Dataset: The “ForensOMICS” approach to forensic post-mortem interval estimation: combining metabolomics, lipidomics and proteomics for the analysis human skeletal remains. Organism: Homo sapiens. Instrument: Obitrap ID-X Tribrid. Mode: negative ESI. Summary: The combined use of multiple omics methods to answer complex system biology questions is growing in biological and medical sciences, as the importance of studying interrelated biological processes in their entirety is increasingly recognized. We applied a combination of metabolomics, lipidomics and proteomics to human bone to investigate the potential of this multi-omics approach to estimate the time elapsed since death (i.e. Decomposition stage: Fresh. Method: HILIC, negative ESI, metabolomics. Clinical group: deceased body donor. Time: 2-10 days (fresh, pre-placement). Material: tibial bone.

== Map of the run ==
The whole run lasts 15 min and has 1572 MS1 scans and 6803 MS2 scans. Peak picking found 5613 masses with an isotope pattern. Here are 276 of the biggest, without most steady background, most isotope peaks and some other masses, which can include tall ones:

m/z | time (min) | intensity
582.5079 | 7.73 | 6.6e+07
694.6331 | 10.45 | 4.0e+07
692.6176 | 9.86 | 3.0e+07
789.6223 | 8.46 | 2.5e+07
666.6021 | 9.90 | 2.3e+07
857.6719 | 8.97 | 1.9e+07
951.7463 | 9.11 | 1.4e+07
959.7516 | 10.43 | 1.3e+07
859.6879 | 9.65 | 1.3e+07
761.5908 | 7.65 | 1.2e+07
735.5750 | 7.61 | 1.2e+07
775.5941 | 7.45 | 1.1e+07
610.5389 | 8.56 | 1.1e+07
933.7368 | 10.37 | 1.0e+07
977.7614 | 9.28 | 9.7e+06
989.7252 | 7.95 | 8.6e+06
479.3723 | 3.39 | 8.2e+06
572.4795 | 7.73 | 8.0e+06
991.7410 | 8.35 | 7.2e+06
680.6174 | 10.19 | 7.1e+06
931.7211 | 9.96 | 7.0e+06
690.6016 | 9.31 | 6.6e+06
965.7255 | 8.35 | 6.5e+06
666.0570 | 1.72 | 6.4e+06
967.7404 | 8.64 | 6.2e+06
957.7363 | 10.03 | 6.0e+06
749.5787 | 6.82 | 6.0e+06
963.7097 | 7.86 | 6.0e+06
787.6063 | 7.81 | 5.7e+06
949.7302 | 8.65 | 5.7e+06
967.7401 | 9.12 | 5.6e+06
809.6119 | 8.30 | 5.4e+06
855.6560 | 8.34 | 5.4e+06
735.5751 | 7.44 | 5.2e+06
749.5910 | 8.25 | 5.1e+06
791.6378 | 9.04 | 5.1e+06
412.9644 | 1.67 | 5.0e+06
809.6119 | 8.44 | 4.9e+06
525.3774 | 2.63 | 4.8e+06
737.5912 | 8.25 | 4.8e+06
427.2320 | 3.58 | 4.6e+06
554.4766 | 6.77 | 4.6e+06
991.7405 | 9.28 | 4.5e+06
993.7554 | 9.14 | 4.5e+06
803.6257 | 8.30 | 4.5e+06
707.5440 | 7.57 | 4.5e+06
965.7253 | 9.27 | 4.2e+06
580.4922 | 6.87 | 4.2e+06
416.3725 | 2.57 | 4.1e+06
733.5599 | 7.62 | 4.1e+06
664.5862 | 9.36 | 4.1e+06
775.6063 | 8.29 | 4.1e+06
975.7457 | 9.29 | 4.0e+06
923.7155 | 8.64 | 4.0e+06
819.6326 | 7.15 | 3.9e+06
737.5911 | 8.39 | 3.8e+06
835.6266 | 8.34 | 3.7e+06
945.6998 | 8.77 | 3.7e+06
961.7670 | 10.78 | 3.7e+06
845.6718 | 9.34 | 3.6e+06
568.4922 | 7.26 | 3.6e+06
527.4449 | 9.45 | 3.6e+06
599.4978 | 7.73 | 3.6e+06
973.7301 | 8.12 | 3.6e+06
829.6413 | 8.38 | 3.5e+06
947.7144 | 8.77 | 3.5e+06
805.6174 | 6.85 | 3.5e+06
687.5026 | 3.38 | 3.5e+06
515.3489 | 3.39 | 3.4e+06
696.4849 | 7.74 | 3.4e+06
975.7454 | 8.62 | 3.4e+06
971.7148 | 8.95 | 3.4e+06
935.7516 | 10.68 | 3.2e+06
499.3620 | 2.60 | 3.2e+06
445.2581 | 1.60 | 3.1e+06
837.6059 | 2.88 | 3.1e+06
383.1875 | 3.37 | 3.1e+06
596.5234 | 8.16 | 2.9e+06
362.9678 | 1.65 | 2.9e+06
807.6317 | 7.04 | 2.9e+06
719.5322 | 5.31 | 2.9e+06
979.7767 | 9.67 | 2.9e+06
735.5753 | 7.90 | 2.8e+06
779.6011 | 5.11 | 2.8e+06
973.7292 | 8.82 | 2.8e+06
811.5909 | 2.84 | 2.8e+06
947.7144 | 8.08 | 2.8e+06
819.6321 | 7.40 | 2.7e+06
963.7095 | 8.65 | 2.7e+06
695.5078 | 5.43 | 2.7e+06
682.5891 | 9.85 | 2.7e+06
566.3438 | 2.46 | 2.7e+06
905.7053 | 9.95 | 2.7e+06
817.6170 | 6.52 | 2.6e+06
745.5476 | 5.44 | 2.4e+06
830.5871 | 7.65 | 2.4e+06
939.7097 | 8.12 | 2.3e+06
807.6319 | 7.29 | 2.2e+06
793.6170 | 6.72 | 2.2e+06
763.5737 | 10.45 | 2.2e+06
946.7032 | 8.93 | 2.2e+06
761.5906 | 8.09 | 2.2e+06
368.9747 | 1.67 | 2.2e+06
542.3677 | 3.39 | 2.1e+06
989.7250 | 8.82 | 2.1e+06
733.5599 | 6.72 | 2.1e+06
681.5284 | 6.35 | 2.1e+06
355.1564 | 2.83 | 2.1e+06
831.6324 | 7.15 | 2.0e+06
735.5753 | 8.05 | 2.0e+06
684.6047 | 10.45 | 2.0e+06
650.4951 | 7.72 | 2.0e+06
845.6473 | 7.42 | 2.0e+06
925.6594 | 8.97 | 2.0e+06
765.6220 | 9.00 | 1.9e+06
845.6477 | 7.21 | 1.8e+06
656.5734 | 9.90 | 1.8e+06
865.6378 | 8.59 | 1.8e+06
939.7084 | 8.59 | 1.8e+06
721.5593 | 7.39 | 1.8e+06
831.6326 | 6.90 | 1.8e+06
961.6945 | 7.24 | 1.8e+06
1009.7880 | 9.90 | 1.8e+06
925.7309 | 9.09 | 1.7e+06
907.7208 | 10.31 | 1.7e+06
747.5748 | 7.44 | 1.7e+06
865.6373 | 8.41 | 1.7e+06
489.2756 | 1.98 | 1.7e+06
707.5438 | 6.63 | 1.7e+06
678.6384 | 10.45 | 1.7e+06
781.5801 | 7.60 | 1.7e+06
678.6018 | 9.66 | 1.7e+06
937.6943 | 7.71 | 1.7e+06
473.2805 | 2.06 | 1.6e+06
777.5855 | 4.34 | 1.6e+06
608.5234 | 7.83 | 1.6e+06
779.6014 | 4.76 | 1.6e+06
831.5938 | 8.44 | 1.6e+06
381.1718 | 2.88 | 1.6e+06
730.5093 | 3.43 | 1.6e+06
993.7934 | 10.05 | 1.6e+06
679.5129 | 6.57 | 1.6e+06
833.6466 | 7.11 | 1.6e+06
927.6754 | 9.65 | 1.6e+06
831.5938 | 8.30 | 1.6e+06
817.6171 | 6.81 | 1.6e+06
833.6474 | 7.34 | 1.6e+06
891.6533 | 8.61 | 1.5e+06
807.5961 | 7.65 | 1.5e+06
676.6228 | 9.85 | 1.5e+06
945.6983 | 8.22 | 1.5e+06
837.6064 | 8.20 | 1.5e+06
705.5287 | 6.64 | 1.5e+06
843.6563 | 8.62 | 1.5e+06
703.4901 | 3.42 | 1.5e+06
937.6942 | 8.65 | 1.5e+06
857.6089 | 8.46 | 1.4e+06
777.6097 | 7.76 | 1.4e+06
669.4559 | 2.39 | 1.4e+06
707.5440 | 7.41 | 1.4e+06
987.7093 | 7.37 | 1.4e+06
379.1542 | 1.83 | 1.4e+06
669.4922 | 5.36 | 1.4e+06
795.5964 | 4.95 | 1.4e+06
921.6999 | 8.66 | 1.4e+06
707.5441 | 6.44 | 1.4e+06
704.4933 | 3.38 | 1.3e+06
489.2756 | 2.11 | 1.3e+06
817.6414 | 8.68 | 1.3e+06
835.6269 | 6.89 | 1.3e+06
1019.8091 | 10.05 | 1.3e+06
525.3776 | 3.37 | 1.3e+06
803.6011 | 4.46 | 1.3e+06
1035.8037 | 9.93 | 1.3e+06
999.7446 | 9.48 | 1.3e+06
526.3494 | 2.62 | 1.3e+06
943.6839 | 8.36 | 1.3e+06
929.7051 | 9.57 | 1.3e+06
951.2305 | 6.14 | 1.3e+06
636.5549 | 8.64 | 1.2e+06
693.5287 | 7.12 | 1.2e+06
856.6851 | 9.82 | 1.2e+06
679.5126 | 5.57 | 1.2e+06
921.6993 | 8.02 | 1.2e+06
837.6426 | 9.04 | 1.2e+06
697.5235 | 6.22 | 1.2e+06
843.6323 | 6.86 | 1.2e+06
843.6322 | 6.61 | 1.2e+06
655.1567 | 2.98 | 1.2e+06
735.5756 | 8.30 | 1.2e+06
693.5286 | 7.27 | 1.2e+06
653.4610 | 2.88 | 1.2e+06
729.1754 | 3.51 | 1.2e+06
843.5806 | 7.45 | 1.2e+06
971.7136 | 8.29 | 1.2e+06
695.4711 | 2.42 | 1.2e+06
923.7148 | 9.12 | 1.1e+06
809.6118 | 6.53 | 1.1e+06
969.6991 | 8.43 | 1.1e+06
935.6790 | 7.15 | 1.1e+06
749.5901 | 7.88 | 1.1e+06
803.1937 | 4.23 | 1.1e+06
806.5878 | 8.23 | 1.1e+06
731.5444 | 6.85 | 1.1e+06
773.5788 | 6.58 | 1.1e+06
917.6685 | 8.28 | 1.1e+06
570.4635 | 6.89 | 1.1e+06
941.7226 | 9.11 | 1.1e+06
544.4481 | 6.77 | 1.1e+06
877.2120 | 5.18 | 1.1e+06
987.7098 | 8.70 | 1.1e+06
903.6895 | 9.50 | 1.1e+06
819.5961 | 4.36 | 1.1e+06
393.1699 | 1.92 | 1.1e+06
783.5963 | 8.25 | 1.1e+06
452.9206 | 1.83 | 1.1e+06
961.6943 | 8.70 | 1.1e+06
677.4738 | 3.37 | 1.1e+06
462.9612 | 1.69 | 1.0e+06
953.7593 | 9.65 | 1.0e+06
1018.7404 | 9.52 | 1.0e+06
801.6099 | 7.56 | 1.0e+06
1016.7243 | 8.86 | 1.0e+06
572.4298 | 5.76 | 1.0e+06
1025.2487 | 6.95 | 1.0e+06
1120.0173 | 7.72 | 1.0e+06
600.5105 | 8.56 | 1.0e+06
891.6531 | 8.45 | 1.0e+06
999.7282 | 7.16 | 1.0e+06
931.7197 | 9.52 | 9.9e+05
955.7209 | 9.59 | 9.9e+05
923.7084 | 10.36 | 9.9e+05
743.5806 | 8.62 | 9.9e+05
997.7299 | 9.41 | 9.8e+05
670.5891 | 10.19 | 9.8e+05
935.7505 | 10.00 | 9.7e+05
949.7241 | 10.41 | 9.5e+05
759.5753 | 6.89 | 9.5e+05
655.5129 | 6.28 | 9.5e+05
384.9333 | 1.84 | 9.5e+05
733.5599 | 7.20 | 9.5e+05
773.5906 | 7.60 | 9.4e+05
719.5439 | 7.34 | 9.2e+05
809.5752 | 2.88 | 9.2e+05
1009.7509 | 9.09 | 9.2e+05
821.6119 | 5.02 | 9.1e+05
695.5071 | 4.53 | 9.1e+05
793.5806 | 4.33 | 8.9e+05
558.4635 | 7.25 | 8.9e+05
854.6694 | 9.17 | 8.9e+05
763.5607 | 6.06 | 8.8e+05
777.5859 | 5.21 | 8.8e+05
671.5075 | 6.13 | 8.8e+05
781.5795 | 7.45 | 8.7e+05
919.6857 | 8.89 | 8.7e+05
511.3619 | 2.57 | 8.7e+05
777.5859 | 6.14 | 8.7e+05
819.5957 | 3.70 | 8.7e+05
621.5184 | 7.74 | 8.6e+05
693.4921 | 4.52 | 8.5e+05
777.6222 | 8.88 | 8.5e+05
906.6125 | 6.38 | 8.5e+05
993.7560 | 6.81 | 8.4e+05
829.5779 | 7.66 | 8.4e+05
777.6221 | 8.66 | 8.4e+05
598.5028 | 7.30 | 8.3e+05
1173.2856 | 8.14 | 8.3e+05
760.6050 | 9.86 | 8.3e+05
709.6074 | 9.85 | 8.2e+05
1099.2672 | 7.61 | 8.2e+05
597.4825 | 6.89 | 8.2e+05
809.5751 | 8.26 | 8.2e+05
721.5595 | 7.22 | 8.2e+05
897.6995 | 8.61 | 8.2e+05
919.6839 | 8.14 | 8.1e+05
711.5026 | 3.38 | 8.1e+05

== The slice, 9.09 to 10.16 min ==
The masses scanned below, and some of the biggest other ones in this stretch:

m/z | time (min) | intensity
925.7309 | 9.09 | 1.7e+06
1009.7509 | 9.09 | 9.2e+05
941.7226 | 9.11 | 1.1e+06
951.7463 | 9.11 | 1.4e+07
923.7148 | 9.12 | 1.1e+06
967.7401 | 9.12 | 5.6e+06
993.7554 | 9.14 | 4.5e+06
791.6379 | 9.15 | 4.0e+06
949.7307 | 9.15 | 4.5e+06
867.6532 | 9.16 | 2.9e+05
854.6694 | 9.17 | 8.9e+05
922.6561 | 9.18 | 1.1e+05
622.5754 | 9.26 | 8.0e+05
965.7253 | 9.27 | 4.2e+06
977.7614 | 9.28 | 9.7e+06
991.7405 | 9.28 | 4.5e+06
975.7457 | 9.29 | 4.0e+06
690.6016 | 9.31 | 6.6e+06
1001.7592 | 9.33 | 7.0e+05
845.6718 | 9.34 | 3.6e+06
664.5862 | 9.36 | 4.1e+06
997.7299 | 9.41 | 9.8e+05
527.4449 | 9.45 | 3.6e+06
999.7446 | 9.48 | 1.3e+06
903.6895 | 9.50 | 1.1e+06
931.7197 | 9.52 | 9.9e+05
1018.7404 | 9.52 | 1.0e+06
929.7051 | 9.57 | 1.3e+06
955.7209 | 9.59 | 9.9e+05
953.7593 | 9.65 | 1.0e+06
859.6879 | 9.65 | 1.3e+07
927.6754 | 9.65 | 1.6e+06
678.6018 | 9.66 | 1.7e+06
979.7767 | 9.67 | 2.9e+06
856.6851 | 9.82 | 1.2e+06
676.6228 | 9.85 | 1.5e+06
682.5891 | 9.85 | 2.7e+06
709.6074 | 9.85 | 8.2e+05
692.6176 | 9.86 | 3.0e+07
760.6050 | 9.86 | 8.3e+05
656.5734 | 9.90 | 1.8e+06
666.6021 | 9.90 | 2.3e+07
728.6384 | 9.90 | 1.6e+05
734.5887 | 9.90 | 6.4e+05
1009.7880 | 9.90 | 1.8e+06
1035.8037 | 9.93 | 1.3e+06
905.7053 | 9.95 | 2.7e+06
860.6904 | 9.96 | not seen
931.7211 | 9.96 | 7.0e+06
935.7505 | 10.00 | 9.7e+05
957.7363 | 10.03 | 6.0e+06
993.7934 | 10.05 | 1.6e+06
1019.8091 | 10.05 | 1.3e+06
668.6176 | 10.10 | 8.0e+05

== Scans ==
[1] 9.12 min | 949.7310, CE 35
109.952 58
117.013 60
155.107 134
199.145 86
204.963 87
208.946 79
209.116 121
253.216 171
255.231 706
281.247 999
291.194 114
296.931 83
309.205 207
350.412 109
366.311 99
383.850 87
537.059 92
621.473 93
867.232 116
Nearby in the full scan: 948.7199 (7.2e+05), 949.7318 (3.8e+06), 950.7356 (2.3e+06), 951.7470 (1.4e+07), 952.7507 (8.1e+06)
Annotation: Best ion formula, uncertain: C56H101O11-.
Fragment ions:
- 621.473 C37H65O7-
- 309.205 C18H29O4-
- 291.194 C18H27O3-
- 281.247 C18H33O2-
- 255.231 C16H31O2-
- 253.216 C16H29O2-
- 209.116 C12H17O3-
- 155.107 C9H15O2-

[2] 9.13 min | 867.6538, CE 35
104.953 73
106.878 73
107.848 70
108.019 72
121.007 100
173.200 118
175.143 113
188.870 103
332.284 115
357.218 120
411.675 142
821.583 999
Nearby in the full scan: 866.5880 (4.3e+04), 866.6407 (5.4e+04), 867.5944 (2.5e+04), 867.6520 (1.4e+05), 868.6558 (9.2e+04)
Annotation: Best ion formula, uncertain: C47H93N2NaO8P-. Another ion of the same compound would help confirm this. (p = 0.58).
Fragment ions:
- 175.143 C8H19N2O2-
- 173.200 C10H25N2-

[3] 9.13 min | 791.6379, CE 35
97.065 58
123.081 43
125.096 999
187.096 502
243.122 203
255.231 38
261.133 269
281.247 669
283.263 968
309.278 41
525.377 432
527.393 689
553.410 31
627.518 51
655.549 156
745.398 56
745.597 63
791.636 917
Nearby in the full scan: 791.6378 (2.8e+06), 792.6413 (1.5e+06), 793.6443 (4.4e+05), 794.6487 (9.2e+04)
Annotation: C48H87O8-; most likely C48H88O8 as [M-H]-. No structure assigned. (p = 0.98). Likely class: Glycerolipids.
Fragment ions:
- 791.636 C48H87O8- (precursor)
- 745.597 C46H81O7- (C2H6O lost)
- 655.549 C39H75O7-
- 627.518 C37H71O7-
- 527.393 C30H55O7-
- 525.377 C30H53O7-
- 309.278 C20H37O2-
- 283.263 C18H35O2-
- 281.247 C18H33O2-
- 261.133 C12H21O6-
- 243.122 C12H19O5-
- 187.096 C9H15O4-
- 125.096 C8H13O-
- 123.081 C8H11O-
- 97.065 C6H9O-

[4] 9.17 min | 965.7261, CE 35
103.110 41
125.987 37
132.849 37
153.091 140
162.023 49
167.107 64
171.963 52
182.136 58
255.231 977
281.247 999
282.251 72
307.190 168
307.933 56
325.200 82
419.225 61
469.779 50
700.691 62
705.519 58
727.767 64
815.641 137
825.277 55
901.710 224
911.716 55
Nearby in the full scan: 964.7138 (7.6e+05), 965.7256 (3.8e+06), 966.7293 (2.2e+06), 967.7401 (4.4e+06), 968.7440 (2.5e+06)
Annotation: Best ion formula, uncertain: C56H101O12-. Another ion of the same compound would help confirm this. (p = 0.62).
Fragment ions:
- 911.716 C53H99O11- (C3H2O lost)
- 901.710 C55H97O9- (CH2O2 + H2O lost)
- 815.641 C50H87O8-
- 705.519 C38H73O11-
- 325.200 C18H29O5-
- 307.190 C18H27O4-
- 281.247 C18H33O2-
- 255.231 C16H31O2-
- 167.107 C10H15O2-
- 153.091 C9H13O2-

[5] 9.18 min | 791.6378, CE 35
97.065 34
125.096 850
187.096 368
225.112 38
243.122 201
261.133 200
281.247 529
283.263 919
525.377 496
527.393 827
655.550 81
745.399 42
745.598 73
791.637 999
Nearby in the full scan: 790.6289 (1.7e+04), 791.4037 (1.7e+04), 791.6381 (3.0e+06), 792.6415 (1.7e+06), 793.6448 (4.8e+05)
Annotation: C48H87O8-; most likely C48H88O8 as [M-H]-. No structure assigned. (p = 0.98). Likely class: Glycerolipids.
Fragment ions:
- 791.637 C48H87O8- (precursor)
- 745.598 C46H81O7- (C2H6O lost)
- 655.550 C39H75O7-
- 527.393 C30H55O7-
- 525.377 C30H53O7-
- 283.263 C18H35O2-
- 281.247 C18H33O2-
- 261.133 C12H21O6-
- 243.122 C12H19O5-
- 225.112 C12H17O4-
- 187.096 C9H15O4-
- 125.096 C8H13O-

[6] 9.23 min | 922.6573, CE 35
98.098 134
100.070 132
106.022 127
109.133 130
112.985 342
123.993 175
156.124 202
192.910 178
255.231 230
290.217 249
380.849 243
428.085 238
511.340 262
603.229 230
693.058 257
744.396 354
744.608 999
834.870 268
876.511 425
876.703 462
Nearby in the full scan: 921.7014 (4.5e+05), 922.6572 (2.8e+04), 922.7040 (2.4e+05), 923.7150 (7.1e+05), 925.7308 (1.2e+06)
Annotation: Best ion formula, uncertain: C52H93NO10P-. A better scan would help confirm this. Much of the strong signal is not assigned to this ion. The spectrum may be mixed.

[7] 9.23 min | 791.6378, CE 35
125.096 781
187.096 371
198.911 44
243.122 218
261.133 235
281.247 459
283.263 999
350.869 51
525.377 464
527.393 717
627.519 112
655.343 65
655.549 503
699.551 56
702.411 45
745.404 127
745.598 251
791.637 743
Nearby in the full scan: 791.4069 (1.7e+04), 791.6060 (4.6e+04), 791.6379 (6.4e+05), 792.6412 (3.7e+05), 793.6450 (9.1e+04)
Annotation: C48H87O8-; most likely C48H88O8 as [M-H]-. No structure assigned. (p = 0.98). Likely class: Glycerolipids.
Fragment ions:
- 791.637 C48H87O8- (precursor)
- 745.598 C46H81O7- (C2H6O lost)
- 655.549 C39H75O7-
- 627.519 C37H71O7-
- 527.393 C30H55O7-
- 525.377 C30H53O7-
- 283.263 C18H35O2-
- 281.247 C18H33O2-
- 261.133 C12H21O6-
- 243.122 C12H19O5-
- 187.096 C9H15O4-
- 125.096 C8H13O-

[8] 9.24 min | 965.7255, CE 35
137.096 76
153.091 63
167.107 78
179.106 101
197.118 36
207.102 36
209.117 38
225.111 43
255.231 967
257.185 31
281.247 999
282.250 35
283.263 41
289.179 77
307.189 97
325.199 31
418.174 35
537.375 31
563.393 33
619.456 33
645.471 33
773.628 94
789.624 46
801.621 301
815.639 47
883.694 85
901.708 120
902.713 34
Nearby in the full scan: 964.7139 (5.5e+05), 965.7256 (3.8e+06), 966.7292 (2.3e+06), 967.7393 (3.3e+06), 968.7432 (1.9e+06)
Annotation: Best ion formula, uncertain: C56H101O12-. (p = 0.55).
Fragment ions:
- 901.708 C55H97O9- (CH2O2 + H2O lost)
- 883.694 C55H95O8-
- 815.639 C50H87O8-
- 801.621 C49H85O8-
- 789.624 C48H85O8-
- 773.628 C48H85O7-
- 307.189 C18H27O4-
- 289.179 C18H25O3-
- 283.263 C18H35O2-
- 281.247 C18H33O2-
- 255.231 C16H31O2-
- 225.111 C12H17O4-
- 179.106 C11H15O2-
- 167.107 C10H15O2-
- 153.091 C9H13O2-
- 137.096 C9H13O-

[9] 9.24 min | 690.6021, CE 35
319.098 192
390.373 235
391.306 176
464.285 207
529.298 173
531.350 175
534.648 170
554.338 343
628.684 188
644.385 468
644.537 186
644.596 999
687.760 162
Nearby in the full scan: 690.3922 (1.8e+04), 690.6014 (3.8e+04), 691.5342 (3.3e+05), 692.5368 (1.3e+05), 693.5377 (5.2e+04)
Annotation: Best ion formula, uncertain: C43H80NO5-. Much of the strong signal is not assigned to this ion.

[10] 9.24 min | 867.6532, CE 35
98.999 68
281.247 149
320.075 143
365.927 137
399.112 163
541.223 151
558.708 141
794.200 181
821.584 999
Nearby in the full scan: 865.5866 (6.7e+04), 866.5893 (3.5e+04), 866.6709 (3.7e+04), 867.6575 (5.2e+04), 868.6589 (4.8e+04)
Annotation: Best ion formula, uncertain: C47H93N2NaO8P-. Another ion of the same compound would help confirm this. (p = 0.67)

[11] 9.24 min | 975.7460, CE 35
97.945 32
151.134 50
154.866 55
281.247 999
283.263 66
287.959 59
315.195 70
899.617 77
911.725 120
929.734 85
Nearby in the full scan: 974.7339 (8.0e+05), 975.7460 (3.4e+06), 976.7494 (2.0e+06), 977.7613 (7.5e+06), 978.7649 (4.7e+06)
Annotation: Best ion formula, uncertain: C65H99O6-.
Fragment ions:
- 929.734 C64H97O4- (CH2O2 lost)
- 911.725 C64H95O3- (CH2O2 + H2O lost)
- 315.195 C20H27O3-
- 283.263 C18H35O2-
- 281.247 C18H33O2-

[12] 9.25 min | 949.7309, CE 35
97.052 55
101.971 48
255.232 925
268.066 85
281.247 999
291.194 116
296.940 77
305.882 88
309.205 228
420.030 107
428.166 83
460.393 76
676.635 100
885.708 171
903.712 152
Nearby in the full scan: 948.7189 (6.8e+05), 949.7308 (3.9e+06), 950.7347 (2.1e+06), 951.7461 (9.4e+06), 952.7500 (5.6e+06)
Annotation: Best ion formula, uncertain: C56H101O11-.
Fragment ions:
- 885.708 C55H97O8- (CH2O2 + H2O lost)
- 309.205 C18H29O4-
- 291.194 C18H27O3-
- 281.247 C18H33O2-
- 255.232 C16H31O2-

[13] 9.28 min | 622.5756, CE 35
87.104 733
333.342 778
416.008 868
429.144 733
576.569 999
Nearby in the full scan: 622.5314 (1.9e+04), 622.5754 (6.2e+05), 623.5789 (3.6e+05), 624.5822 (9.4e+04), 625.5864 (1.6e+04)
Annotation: Best ion formula, uncertain: C39H76NO4-. (p = 0.72).
Fragment ions:
- 576.569 C38H74NO2- (CH2O2 lost)

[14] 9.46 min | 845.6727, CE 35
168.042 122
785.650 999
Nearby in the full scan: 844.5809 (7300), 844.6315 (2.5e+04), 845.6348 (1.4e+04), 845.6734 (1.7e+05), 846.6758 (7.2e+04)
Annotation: Lipid: SM 41:1;O2 (C46H93N2O6P, [M+HCOO]-). Sum composition; the individual chains are not resolved.
Fragment ions:
- 785.650 C45H90N2O6P- (C2H4O2 lost)
- 168.042 C4H11NO4P-

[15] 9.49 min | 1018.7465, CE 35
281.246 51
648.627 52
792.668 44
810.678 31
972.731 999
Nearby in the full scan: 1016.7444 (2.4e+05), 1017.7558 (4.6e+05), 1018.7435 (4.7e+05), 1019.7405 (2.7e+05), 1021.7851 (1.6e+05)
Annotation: C55H104NO15-; most likely C54H103NO13 as [M+HCOO]-. No structure assigned. (p = 0.96). Likely class: Sphingolipids.
Fragment ions:
- 972.731 C54H102NO13- (CH2O2 lost)
- 792.668 C48H90NO7-
- 648.627 C42H82NO3-
- 281.246 C18H33O2-

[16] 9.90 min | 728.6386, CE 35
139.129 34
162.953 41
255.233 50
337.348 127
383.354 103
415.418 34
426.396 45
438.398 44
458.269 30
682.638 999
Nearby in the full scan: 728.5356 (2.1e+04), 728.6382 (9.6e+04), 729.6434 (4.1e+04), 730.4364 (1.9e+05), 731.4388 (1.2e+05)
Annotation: The ion is C43H86NO7-. (p = 0.98). Likely class: Sphingolipids.
Fragment ions:
- 682.638 C42H84NO5- (CH2O2 lost)
- 438.398 C27H52NO3-
- 426.396 C26H52NO3-
- 383.354 C24H47O3-
- 337.348 C23H45O-
- 255.233 C16H31O2-

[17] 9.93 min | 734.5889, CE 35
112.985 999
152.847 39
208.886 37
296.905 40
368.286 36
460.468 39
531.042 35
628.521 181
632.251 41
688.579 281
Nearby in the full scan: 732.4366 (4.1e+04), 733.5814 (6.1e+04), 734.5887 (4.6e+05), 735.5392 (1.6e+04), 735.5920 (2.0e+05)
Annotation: The ion is C42H81NNaO7-. Another ion of the same compound would help confirm this. (p = 0.98).
Fragment ions:
- 688.579 C41H79NNaO5- (CH2O2 lost)
- 628.521 C38H71NNaO4-
- 112.985 C2H2NaO4-

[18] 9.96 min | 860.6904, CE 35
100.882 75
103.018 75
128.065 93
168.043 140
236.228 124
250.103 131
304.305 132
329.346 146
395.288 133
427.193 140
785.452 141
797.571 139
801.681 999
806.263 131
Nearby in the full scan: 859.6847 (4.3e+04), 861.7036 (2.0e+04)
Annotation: Best ion formula, uncertain: C48H96N2O8P-. The selected precursor is its M+1 isotope peak. (p = 0.50)

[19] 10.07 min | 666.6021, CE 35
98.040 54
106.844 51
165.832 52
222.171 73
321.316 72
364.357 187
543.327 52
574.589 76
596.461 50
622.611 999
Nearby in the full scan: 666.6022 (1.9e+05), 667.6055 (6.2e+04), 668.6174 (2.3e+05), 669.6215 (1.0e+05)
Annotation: Likely inorganic or metal-containing ion. (p = 0.80)

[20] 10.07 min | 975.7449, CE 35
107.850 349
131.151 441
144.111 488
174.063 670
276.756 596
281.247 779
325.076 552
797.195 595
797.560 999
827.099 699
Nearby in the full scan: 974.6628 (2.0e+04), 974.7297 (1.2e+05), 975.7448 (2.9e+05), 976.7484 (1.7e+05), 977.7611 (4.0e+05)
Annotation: Best ion formula, uncertain: C65H99O6-. A better scan would help confirm this. Much of the strong signal is not assigned to this ion.

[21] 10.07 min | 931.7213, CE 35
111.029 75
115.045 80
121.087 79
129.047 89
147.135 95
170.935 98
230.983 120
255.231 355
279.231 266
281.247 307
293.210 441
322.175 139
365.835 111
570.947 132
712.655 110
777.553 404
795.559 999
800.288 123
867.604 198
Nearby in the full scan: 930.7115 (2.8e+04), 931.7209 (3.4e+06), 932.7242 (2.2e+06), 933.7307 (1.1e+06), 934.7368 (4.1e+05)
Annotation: Best ion formula, uncertain: C56H99O10-. (p = 0.75).
Fragment ions:
- 777.553 C45H77O10-
- 293.210 C18H29O3-
- 281.247 C18H33O2-
- 279.231 C18H31O2-
- 255.231 C16H31O2-
- 121.087 C5H13O3-
- 111.029 C2H7O5-

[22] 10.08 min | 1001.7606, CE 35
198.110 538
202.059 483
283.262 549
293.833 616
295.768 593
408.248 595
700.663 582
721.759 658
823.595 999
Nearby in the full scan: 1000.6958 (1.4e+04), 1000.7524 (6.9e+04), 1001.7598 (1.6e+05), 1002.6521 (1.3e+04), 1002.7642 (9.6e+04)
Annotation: Best ion formula, uncertain: C67H101O6-.

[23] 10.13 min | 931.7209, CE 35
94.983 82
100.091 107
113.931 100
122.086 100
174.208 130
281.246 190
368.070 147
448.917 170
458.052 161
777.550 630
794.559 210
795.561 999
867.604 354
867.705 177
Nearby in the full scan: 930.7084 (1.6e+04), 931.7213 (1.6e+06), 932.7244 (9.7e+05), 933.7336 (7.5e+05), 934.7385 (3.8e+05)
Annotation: Best ion formula, uncertain: C56H99O10-. A better scan would help confirm this. Much of the strong signal is not assigned to this ion.

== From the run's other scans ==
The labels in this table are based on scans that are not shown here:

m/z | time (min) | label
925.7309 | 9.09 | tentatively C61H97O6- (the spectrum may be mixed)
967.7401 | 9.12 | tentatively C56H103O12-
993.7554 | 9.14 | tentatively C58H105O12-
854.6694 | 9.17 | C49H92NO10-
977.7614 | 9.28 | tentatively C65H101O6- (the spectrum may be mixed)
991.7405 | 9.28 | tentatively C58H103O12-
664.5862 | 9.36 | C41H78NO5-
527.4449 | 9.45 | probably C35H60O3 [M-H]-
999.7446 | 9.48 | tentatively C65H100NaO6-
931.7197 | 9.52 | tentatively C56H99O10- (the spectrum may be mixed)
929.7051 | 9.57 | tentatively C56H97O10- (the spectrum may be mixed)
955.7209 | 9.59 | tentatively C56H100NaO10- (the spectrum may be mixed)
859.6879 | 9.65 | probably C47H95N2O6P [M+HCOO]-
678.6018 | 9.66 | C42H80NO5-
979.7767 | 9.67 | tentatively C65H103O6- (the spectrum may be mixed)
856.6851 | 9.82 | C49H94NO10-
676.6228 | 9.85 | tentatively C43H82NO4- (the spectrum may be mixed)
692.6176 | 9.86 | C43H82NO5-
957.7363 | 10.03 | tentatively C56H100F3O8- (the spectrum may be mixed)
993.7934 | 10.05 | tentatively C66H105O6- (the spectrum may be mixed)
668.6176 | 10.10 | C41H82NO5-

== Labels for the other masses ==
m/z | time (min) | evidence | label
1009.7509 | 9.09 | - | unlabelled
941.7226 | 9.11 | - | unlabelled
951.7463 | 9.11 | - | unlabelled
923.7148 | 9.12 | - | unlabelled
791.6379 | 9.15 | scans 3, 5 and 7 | probably C48H88O8 [M-H]-
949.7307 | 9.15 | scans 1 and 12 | tentatively C56H101O11-
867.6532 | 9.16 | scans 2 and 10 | tentatively C47H93N2NaO8P-
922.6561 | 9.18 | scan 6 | tentatively C52H93NO10P- (the spectrum may be mixed)
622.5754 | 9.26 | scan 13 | tentatively C39H76NO4-
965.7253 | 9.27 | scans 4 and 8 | tentatively C56H101O12-
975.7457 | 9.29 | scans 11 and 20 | tentatively C65H99O6-
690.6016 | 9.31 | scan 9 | tentatively C43H80NO5- (the spectrum may be mixed)
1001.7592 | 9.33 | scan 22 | tentatively C67H101O6-
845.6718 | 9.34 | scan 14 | SM 41:1;O2, C46H93N2O6P [M+HCOO]-
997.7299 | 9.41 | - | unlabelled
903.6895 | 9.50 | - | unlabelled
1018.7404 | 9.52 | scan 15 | probably C54H103NO13 [M+HCOO]-
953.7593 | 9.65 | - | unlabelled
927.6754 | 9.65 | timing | probably [M+HCOO+HCOONa]- of the molecule that gives 859.6879 (C47H95N2O6P)
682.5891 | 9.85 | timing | probably [M+Cl]- of the molecule that gives 692.6176 (C42H81NO3)
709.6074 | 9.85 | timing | probably [M+NO3]- of the molecule that gives 692.6176 (C42H81NO3)
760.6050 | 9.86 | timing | probably [M+HCOO+HCOONa]- of the molecule that gives 692.6176 (C42H81NO3)
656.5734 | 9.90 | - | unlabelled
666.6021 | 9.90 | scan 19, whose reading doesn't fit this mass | unlabelled
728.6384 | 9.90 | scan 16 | C43H86NO7-
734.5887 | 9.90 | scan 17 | probably C42H81NNaO7-
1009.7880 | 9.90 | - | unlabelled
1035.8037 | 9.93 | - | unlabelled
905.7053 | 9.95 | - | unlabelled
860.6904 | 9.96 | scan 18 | perhaps an isotope peak of C48H96N2O8P- (not in the survey scan, so doubtful)
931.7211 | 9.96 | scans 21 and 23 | tentatively C56H99O10-
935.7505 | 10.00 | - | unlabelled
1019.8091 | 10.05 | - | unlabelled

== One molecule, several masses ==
- At 9.65 min, 2 masses probably come from one molecule, C47H95N2O6P: 859.6879 [M+HCOO]- and 927.6754 [M+HCOO+HCOONa]-.
- At 9.86 min, 4 masses probably come from one molecule, C42H81NO3: 692.6176 [M+HCOO]-, 682.5891 [M+Cl]-, 709.6074 [M+NO3]- and 760.6050 [M+HCOO+HCOONa]-.